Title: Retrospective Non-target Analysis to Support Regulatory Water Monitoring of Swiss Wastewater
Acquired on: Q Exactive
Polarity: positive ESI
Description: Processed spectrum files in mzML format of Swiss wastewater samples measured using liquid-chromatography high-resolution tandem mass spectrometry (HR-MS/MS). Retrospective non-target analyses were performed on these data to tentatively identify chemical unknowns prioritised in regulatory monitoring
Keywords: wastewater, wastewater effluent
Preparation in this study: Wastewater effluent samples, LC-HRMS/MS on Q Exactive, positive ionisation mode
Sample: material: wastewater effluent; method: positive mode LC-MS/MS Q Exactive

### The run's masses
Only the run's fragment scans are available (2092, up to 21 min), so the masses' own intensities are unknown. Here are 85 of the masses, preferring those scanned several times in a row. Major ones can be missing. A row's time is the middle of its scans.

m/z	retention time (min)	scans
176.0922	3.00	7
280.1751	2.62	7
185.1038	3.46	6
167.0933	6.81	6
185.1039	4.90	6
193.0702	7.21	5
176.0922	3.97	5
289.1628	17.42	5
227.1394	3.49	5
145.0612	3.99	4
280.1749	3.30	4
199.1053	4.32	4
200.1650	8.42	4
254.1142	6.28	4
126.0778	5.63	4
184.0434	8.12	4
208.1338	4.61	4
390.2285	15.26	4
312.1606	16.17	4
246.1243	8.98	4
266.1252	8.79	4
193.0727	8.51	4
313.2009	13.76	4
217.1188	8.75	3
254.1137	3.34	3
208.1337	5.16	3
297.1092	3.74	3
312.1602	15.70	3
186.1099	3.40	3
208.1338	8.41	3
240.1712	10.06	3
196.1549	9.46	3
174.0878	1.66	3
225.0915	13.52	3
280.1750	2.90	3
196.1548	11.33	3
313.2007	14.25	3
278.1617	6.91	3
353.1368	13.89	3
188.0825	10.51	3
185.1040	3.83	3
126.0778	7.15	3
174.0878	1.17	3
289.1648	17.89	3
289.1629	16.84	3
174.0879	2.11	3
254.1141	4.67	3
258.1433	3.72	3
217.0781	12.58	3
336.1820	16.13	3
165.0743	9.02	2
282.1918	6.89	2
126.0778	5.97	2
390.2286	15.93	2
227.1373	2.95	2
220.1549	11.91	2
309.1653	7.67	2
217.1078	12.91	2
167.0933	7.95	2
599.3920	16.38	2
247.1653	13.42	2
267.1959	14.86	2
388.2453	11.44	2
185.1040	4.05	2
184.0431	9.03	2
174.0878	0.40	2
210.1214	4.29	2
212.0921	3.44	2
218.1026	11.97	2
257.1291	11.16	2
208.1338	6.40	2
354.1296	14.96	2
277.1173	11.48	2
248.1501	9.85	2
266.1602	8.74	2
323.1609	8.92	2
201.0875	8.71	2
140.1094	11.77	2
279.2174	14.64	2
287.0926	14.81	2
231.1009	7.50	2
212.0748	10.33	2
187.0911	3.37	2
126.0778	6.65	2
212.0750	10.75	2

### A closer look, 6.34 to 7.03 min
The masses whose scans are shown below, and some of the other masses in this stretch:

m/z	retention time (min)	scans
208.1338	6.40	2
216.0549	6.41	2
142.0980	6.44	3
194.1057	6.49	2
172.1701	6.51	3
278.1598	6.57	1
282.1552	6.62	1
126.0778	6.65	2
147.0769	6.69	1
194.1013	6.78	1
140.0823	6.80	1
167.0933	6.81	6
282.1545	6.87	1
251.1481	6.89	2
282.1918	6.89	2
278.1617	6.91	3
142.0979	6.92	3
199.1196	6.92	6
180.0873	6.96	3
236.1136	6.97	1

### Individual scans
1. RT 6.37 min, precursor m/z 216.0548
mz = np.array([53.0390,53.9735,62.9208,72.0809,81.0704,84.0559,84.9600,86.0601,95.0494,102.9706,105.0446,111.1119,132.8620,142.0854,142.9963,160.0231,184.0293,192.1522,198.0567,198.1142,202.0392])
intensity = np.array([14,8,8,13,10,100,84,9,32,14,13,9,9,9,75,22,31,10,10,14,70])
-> Losses from the precursor: CH4O to 184.0293. Small ions: 105.0446 C6H5N2+, 95.0494 C6H7O+, 86.0601 C4H8NO+, 84.0559 C3H6N3+, 81.0704 C6H9+, 72.0809 C4H10N+, 53.0390 C4H5+.

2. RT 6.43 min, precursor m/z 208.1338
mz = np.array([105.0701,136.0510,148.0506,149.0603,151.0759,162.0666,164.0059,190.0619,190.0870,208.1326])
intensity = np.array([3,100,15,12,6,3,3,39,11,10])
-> The ion is C12H18NO2+. A better scan would help confirm this.

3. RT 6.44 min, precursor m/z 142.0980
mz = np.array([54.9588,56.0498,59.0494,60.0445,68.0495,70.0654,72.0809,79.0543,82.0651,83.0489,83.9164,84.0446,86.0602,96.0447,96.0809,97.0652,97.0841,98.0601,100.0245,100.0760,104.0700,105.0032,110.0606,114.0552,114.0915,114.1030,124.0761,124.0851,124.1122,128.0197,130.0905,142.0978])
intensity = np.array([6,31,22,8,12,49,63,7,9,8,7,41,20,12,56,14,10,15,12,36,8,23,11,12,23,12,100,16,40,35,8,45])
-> Ion C6H12N3O+, likely [M+H]+ of C6H11N3O; structure open.

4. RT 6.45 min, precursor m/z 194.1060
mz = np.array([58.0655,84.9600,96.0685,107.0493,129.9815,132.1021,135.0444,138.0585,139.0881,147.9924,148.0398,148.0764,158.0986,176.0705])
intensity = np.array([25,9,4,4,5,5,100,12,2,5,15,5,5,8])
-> Small ions: 58.0655 C3H8N+.

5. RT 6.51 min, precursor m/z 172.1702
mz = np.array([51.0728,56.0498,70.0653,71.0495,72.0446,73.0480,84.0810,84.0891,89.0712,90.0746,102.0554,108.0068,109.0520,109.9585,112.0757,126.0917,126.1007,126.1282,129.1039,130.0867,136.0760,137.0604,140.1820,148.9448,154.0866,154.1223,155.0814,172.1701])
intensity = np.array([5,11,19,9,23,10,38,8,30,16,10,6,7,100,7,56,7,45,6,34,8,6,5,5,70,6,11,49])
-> Ion C10H22NO+, likely [M+H]+ of C10H21NO; structure open.

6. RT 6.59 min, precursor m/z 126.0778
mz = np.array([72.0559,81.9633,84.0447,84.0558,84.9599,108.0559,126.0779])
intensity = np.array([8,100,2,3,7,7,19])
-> Ion formula probably C4H8N5+. The call may need more than this one scan. Some main peaks are unassigned, so the spectrum may be mixed.

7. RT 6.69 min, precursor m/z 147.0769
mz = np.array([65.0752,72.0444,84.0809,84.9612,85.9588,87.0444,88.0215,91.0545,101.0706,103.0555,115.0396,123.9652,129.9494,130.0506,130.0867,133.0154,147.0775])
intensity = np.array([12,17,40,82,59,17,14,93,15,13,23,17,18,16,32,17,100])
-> Ion C5H11N2O3+, likely [M+H]+ of C5H10N2O3; structure open.

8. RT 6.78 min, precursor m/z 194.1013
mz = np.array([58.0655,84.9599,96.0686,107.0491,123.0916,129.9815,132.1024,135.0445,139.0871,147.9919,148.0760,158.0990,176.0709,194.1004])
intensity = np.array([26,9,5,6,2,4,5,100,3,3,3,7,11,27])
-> Small ions: 132.1024 C6H14NO2+, 58.0655 C3H8N+.

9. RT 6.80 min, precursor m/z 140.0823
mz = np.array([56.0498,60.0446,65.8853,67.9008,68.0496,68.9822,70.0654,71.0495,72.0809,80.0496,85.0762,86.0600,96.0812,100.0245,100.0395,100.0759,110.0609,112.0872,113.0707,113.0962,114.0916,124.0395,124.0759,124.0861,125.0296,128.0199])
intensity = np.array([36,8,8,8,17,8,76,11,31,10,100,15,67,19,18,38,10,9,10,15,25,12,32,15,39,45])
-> The ion is C6H10N3O+.
Annotated peaks: 56.0498 C3H6N+ loss of C3H4N2O | 60.0446 C2H6NO+ loss of C4H4N2 | 68.0496 C4H6N+ loss of C2H4N2O | 70.0654 C4H8N+ loss of C2H2N2O | 71.0495 C4H7O+ loss of C2H3N3 | 72.0809 C4H10N+ loss of C2N2O | 80.0496 C5H6N+ loss of CH4N2O | 85.0762 C4H9N2+ loss of C2HNO | 86.0600 C4H8NO+ loss of C2H2N2 | 100.0759 C5H10NO+ loss of CN2 | 112.0872 C5H10N3+ loss of CO | 113.0707 C5H9N2O+ loss of HCN

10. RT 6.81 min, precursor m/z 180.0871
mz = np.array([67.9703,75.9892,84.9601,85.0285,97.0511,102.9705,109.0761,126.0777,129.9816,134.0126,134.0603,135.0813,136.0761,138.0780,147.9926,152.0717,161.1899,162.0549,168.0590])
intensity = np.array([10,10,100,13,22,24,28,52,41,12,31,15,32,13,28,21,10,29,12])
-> Small ions: 138.0780 C5H8N5+, 109.0761 C6H9N2+, 97.0511 C3H5N4+.

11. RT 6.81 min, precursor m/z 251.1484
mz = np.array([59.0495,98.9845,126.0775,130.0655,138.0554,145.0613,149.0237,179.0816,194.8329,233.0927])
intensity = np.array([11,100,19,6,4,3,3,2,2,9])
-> Small ions: 59.0495 C3H7O+.

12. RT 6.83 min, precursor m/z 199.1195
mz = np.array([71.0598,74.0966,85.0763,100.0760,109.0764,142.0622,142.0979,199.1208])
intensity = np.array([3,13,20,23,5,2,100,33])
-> Tentatively Mebicar, CN1C(=O)N(C)C2C1N(C)C(=O)N2C (C8H14N4O2, [M+H]+). Likely class: Azolidines.
Chance of each structure for C8H14N4O2 [M+H]+: Mebicar, CN1C(=O)N(C)C2C1N(C)C(=O)N2C, p=58% | something else, p=42%
Annotated peaks: 74.0966 C4H12N+ | 85.0763 C4H9N2+ | 100.0760 C5H10NO+ loss of C3H5N3O | 109.0764 C6H9N2+ loss of C2H6N2O2 | 142.0979 C6H12N3O+ loss of C2H3NO | 199.1208 C8H15N4O2+ (precursor)

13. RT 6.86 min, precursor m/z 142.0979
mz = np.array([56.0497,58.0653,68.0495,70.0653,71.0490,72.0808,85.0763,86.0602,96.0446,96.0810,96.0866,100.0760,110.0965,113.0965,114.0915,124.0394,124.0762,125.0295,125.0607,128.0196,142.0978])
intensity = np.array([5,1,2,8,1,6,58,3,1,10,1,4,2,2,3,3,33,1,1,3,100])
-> The ion is C6H12N3O+. Possibly formed in the source.
Annotated peaks: 56.0497 C3H6N+ loss of C3H6N2O | 70.0653 C4H8N+ loss of C2H4N2O | 72.0808 C4H10N+ loss of C2H2N2O | 85.0763 C4H9N2+ loss of C2H3NO | 86.0602 C4H8NO+ loss of C2H4N2 | 100.0760 C5H10NO+ loss of CH2N2 | 142.0978 C6H12N3O+ (precursor)

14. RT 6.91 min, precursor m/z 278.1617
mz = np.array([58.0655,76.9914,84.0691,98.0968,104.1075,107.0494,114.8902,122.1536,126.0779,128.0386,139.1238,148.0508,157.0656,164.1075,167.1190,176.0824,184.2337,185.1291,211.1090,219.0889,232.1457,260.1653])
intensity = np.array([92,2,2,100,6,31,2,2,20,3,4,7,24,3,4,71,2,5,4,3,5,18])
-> Ranked ion formulas (unconfirmed): C13H20N5O2+ 0.35. Losses from the precursor: C6H12O6 to 98.0968. Small ions: 148.0508 C7H6N3O+, 104.1075 C5H14NO+, 98.0968 C6H12N+, 58.0655 C3H8N+.

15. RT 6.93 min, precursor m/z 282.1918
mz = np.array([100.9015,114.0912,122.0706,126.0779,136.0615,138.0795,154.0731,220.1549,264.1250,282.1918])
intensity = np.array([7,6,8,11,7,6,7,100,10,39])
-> Ion formula probably C12H28NO6+.
Annotated peaks: 114.0912 C6H12NO+ | 136.0615 C4H10NO4+ | 220.1549 C10H22NO4+ loss of C2H6O2 | 282.1918 C12H28NO6+ (precursor)

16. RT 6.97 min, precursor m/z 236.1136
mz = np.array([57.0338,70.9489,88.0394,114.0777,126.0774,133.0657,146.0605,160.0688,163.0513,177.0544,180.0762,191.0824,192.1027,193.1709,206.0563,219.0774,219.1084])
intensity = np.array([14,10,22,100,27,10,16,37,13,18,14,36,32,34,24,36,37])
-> Ion formula probably C9H18NO6+. A better scan would help confirm this. Some main peaks are unassigned, so the spectrum may be mixed.

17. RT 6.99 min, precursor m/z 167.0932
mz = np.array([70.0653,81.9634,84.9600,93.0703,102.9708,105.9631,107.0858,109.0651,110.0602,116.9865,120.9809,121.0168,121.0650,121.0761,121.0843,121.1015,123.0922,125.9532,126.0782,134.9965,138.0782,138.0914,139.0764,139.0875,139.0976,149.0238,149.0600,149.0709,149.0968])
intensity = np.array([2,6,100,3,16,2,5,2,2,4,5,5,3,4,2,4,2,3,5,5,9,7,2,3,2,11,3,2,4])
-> The ion is C7H11N4O+. A better scan would help confirm this. Some main peaks are unassigned, so the spectrum may be mixed.

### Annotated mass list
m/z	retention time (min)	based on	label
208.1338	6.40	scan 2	probably C12H18NO2+
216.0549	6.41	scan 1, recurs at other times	unknown (perhaps background, or a peak's tail)
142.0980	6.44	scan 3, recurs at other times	probably C6H11N3O [M+H]+ (perhaps background, or a peak's tail)
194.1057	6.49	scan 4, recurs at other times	unknown (perhaps background, or a peak's tail)
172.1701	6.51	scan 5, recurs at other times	probably C10H21NO [M+H]+ (perhaps background, or a peak's tail)
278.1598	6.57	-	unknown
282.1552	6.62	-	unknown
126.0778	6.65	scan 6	tentatively C4H8N5+ (the spectrum may be mixed)
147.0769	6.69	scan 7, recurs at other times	probably C5H10N2O3 [M+H]+ (perhaps background, or a peak's tail)
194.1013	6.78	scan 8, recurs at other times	unknown (perhaps background, or a peak's tail)
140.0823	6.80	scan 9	C6H10N3O+
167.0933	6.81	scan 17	probably C7H11N4O+ (the spectrum may be mixed)
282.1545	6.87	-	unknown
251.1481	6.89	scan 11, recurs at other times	unknown (perhaps background, or a peak's tail)
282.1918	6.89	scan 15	tentatively C12H28NO6+
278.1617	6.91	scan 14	unknown
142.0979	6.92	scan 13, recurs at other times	C6H12N3O+ (perhaps background, or a peak's tail)
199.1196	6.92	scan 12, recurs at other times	tentatively Mebicar, C8H14N4O2 [M+H]+ (perhaps background, or a peak's tail)
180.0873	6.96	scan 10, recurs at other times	unknown (perhaps background, or a peak's tail)
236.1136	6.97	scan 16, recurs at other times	tentatively C9H18NO6+ (the spectrum may be mixed) (perhaps background, or a peak's tail)